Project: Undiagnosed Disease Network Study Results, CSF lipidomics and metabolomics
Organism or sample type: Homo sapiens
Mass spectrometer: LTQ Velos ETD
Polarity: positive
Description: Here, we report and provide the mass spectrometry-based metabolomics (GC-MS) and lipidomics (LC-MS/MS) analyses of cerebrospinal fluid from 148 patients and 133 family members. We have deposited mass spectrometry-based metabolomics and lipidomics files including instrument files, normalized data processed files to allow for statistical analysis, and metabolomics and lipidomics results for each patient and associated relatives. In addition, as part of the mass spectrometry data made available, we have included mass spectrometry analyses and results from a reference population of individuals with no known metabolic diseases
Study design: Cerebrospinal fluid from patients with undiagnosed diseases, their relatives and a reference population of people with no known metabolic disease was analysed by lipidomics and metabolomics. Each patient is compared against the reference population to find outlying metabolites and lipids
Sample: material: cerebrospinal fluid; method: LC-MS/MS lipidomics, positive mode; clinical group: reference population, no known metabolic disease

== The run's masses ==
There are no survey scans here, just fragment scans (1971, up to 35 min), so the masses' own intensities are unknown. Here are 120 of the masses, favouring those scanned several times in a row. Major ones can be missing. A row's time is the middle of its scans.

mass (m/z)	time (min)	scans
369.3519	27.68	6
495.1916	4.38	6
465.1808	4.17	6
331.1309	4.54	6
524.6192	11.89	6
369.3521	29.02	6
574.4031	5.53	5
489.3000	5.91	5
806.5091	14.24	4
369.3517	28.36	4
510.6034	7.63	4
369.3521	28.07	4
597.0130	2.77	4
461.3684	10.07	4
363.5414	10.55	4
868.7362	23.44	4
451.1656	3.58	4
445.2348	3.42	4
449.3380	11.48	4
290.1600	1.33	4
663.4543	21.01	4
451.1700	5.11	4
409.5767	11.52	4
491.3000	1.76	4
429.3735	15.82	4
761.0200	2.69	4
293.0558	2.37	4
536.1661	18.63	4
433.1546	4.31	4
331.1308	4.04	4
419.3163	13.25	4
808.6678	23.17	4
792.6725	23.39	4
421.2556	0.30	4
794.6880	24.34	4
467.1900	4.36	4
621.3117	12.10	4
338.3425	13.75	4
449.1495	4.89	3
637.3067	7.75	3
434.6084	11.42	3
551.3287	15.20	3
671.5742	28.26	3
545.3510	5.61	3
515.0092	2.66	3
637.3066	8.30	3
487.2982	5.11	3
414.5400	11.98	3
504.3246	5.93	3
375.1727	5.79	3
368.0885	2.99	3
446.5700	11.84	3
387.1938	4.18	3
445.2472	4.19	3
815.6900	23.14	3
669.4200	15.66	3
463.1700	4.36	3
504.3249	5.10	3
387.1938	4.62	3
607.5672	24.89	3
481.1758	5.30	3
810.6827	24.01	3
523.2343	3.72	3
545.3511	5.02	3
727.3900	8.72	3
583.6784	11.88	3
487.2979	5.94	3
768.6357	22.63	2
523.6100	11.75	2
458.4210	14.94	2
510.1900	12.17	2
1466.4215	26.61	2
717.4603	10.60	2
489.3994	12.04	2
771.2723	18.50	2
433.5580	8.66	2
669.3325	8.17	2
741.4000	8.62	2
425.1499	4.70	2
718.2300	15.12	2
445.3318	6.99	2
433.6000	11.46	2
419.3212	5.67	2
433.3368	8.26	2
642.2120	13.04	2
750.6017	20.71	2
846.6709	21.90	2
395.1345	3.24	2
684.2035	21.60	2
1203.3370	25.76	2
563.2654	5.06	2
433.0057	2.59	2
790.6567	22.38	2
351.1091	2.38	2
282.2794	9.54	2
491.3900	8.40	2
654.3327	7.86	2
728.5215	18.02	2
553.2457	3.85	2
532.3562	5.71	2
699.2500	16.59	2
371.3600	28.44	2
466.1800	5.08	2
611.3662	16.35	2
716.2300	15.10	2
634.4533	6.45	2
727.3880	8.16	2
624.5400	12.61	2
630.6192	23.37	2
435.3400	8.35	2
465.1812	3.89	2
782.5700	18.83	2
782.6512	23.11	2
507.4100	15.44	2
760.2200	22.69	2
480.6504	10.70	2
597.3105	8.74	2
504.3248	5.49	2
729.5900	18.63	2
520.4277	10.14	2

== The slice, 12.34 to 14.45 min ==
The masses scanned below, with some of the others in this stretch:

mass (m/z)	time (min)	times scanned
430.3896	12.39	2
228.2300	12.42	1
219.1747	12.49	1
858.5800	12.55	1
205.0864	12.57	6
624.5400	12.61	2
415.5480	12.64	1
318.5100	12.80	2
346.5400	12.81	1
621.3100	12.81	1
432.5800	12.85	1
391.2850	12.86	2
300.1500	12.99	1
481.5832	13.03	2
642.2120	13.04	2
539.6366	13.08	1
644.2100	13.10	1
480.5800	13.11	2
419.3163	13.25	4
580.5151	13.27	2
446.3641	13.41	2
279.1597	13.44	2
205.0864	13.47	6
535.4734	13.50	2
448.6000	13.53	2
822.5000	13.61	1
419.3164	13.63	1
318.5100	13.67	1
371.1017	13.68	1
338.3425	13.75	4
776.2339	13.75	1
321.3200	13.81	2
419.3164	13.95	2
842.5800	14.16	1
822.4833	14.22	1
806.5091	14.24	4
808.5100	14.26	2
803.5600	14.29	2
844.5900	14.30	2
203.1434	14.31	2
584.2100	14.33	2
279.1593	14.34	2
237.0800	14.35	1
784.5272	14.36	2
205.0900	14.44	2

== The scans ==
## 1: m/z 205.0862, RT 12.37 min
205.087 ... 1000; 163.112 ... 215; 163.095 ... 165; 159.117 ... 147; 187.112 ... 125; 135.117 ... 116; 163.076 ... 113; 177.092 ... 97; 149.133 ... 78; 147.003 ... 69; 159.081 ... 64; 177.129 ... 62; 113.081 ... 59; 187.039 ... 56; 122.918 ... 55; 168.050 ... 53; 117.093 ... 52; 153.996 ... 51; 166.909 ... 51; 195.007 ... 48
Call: Ion formula probably C12H13O3+. A better scan would help confirm this.

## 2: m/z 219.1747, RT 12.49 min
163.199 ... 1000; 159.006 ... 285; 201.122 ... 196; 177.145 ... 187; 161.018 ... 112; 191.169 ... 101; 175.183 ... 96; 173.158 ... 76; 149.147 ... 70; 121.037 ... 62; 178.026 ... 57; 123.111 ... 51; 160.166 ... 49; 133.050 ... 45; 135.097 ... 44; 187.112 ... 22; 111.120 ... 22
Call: Ion formula probably C15H23O+. A better scan would help confirm this. Much of the strong signal is not assigned to this ion.

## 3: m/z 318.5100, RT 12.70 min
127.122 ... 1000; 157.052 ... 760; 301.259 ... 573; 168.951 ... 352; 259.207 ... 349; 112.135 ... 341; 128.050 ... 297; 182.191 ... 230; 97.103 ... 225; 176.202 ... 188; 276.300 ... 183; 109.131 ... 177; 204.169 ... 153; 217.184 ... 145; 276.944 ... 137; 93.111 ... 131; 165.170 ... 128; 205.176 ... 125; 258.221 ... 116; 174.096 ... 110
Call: No confident match or formula.

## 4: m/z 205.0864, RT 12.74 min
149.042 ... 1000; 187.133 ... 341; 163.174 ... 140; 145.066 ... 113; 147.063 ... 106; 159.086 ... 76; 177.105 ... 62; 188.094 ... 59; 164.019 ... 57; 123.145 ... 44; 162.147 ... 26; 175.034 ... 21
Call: Ion formula probably C12H13O3+. A better scan would help confirm this. Much of the strong signal is not assigned to this ion.

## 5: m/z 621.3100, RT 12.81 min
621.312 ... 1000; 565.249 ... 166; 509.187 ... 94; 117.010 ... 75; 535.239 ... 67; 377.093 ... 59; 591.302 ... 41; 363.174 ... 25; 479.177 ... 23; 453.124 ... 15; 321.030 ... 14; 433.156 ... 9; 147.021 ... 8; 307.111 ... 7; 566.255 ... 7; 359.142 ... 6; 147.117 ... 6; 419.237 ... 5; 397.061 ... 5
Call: C33H51O7P2+; most likely C33H50O7P2 as [M+H]+. No structure assigned. A better scan would help confirm this. Estimated probability 0.87.
Assigned peaks:
621.312 C33H51O7P2+ (precursor)
591.302 C32H49O6P2+ (loss of CH2O)
565.249 C29H43O7P2+ (loss of C4H8)
535.239 C28H41O6P2+ (loss of C5H10O)
509.187 C25H35O7P2+
479.177 C24H33O6P2+
453.124 C21H27O7P2+
433.156 C19H31O7P2+
377.093 C15H23O7P2+
363.174 C20H28O4P+
321.030 C11H15O7P2+
307.111 C16H20O4P+
147.021 C5H8O3P+
Structure candidates for C33H50O7P2 [M+H]+, most likely first:
CC(C)(C)c1ccc(OP2OCC3(CO2)COP(=O)(Oc2ccc(C(C)(C)C)cc2C(C)(C)C)OC3)c(C(C)(C)C)c1: 0.29
CC(C)(C)c1ccc(OP2(=O)OCC3(CO2)COP(=O)(c2ccc(C(C)(C)C)cc2C(C)(C)C)OC3)c(C(C)(C)C)c1 (in silico): 0.03
not listed: 0.68

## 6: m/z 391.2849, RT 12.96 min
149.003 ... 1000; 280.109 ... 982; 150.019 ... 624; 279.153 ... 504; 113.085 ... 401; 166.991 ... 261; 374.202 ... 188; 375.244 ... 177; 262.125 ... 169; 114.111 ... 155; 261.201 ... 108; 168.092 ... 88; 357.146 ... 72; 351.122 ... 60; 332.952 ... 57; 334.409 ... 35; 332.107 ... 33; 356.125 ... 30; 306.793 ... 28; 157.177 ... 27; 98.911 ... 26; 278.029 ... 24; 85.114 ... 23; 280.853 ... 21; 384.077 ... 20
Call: Ion formula probably C24H39O4+. A better scan would help confirm this. Much of the strong signal is not assigned to this ion.

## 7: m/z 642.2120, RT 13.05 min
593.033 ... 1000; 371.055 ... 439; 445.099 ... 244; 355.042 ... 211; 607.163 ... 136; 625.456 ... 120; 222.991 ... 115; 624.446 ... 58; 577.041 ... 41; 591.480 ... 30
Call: Likely siloxane background ion. A better scan would help confirm this. Estimated probability 0.93.

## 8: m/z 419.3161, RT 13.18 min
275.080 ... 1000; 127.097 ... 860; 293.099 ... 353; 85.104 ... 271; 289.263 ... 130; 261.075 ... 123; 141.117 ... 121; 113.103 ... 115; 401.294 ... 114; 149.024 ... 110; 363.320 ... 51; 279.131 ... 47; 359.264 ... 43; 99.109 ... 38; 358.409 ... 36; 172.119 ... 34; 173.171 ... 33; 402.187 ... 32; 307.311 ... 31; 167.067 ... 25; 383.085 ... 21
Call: Ion formula probably C26H43O4+. Much of the strong signal is not assigned to this ion.

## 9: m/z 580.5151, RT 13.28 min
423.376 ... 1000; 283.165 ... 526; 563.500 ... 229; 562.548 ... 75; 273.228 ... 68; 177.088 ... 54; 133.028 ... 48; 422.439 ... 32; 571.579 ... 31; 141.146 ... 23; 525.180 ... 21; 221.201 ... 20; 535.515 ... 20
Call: Ion formula probably C32H70NO7+. A better scan would help confirm this. Much of the strong signal is not assigned to this ion.

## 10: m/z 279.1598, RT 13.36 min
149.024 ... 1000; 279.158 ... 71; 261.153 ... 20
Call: C16H23O4+; most likely C16H22O4 as [M+H]+. No structure assigned. Estimated probability 0.84. Class: Benzene and substituted derivatives.
Assigned peaks:
279.158 C16H23O4+ (precursor)
149.024 C8H5O3+
Structure candidates for C16H22O4 [M+H]+, most likely first:
Dibutyl phthalate, CCCCOC(=O)c1ccccc1C(=O)OCCCC: 0.34
Octyl hydrogen phthalate, CCCCCCCCOC(=O)c1ccccc1C(=O)O: 0.07
Diisobutyl phthalate, CC(C)COC(=O)c1ccccc1C(=O)OCC(C)C: 0.07
not listed: 0.52

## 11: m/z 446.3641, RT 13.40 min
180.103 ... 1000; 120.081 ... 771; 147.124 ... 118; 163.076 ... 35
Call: [M+H]+ of C28H47NO3; a weak lead is 2-(octadecanoylamino)-4-phenylbutanoic acid, CCCCCCCCCCCCCCCCCC(=O)NC(CCc1ccccc1)C(=O)O or something close to it. Estimated probability 0.51. Class: Carboxylic acids and derivatives.
Assigned peaks:
180.103 C10H14NO2+
120.081 C8H10N+

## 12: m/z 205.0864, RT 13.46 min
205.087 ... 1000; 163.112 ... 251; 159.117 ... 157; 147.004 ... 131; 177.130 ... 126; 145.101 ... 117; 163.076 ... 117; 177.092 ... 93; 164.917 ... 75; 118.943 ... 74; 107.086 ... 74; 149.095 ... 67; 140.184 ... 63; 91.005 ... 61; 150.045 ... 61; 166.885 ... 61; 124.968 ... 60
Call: Ion formula probably C12H13O3+. A better scan would help confirm this.

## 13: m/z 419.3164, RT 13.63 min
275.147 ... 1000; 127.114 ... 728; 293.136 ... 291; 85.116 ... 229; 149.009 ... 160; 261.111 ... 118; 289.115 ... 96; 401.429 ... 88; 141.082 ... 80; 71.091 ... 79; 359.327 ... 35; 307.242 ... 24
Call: Ion formula C26H43O4+; adduct and structure open. A better scan would help confirm this. Much of the strong signal is not assigned to this ion.

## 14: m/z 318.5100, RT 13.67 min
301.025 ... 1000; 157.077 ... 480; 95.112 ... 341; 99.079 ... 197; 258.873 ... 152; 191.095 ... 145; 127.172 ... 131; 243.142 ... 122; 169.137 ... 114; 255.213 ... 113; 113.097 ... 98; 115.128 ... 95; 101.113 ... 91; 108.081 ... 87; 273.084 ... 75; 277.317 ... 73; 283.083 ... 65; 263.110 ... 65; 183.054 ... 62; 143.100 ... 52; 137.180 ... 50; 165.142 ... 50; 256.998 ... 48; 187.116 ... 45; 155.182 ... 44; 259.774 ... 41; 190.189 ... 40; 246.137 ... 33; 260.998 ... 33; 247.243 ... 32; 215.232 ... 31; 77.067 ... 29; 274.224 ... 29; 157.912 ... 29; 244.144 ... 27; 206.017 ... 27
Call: Fragments with one fitting formula: 113.097 C7H13O+, 108.081 C7H10N+.

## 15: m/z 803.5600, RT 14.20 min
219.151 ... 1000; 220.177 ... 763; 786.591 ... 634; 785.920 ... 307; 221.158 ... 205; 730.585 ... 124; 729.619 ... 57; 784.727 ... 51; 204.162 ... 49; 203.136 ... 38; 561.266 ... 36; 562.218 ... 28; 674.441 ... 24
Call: Ion formula probably C48H73N4O6+. The selected precursor is its M+2 isotope peak.

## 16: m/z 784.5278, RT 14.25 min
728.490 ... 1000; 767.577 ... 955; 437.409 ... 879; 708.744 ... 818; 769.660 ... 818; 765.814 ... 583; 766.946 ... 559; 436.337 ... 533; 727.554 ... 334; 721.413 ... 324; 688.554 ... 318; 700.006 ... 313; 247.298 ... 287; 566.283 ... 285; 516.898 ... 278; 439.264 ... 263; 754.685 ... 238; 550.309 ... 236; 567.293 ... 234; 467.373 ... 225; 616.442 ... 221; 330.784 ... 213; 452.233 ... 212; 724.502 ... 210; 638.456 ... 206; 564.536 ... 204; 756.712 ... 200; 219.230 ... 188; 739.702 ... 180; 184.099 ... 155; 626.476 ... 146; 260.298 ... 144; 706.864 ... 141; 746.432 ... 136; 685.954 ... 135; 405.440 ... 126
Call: Ion formula probably C48H70N3O6+. This ion alone may not settle the call.

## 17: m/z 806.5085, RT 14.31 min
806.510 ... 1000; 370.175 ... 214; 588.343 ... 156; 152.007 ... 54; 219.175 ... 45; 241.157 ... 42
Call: [M+Na]+ of C48H69N3O6; a weak lead is CC(C)Cc1cc(Cn2c(=O)n(Cc3cc(CC(C)C)c(O)c(C(C)(C)C)c3)c(=O)n(Cc3cc(CC(C)C)c(O)c(C(C)(C)C)c3)c2=O)cc(C(C)(C)C)c1O or something close to it. Estimated probability 0.51. Class: Benzene and substituted derivatives.
Assigned peaks:
806.510 C48H69N3NaO6+ (precursor)
370.175 C18H25N3NaO4+
241.157 C15H22NaO+
219.175 C15H23O+
152.007 C3H3N3NaO3+

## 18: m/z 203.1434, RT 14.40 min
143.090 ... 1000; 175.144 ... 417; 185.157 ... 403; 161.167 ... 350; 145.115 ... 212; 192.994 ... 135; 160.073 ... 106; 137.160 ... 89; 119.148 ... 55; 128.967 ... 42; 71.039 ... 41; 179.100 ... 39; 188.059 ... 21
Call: Ion formula probably C14H19O+. A better scan would help confirm this. Much of the strong signal is not assigned to this ion.

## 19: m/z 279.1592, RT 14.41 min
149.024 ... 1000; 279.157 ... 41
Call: C16H23O4+; most likely C16H22O4 as [M+H]+. No structure assigned. Estimated probability 0.79. Class: Benzene and substituted derivatives. A better scan would help confirm this.
Assigned peaks:
279.157 C16H23O4+ (precursor)
149.024 C8H5O3+
Structure candidates for C16H22O4 [M+H]+, most likely first:
Dibutyl phthalate, CCCCOC(=O)c1ccccc1C(=O)OCCCC: 0.23
Diisobutyl phthalate, CC(C)COC(=O)c1ccccc1C(=O)OCC(C)C: 0.04
Octyl hydrogen phthalate, CCCCCCCCOC(=O)c1ccccc1C(=O)O: 0.04
not listed: 0.69

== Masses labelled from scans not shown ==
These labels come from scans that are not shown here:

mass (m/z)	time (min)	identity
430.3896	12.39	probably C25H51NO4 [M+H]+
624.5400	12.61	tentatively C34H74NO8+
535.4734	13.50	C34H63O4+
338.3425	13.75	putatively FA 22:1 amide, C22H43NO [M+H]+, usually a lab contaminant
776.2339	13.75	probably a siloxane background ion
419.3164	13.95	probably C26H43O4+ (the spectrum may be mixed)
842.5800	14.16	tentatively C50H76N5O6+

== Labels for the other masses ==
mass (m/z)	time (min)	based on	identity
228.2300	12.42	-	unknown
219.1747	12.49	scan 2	tentatively C15H23O+ (the spectrum may be mixed)
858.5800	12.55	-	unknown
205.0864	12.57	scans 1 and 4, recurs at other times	tentatively C12H13O3+ (perhaps background, or a peak's tail)
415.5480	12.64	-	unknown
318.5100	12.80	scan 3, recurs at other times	unknown (perhaps background, or a peak's tail)
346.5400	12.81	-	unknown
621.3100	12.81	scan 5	probably C33H50O7P2 [M+H]+
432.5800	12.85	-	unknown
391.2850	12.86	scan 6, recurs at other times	tentatively C24H39O4+ (the spectrum may be mixed) (perhaps background, or a peak's tail)
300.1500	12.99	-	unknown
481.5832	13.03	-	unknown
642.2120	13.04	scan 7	probably a siloxane background ion
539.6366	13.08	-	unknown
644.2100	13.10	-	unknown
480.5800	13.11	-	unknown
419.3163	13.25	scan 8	tentatively C26H43O4+ (the spectrum may be mixed)
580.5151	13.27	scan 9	tentatively C32H70NO7+ (the spectrum may be mixed)
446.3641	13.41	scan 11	tentatively 2-(octadecanoylamino)-4-phenylbutanoic acid or an isomer, C28H47NO3 [M+H]+
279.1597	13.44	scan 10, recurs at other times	probably C16H22O4 [M+H]+ (perhaps background, or a peak's tail)
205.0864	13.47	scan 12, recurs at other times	tentatively C12H13O3+ (perhaps background, or a peak's tail)
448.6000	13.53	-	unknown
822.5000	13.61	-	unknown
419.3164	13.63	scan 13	probably C26H43O4+ (the spectrum may be mixed)
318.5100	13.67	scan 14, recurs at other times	unknown (perhaps background, or a peak's tail)
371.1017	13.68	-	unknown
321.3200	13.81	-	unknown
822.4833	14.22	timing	probably [M+K]+ of the molecule that gives 806.5091 (C48H69N3O6), usually a lab contaminant
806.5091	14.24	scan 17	tentatively CC(C)Cc1cc(Cn2c(=O)n(Cc3cc(CC(C)C)c(O)c(C(C)(C)C)c3)c(=O)n(Cc3cc(CC(C)C)c(O)c(C(C)(C)C)c3)c2=O)cc(C(C)(C)C)c1O or an isomer, C48H69N3O6 [M+Na]+, usually a lab contaminant
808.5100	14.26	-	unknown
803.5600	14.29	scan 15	perhaps an isotope peak of C48H73N4O6+
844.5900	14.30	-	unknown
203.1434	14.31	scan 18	tentatively C14H19O+ (the spectrum may be mixed)
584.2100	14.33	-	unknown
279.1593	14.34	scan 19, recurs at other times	probably C16H22O4 [M+H]+ (perhaps background, or a peak's tail)
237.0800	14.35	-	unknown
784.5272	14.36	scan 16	tentatively C48H70N3O6+
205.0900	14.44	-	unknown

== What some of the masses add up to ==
- At 14.24 min, 2 masses probably come from one molecule, tentatively CC(C)Cc1cc(Cn2c(=O)n(Cc3cc(CC(C)C)c(O)c(C(C)(C)C)c3)c(=O)n(Cc3cc(CC(C)C)c(O)c(C(C)(C)C)c3)c2=O)cc(C(C)(C)C)c1O or an isomer (C48H69N3O6), usually a lab contaminant: 806.5091 [M+Na]+ and 822.4833 [M+K]+.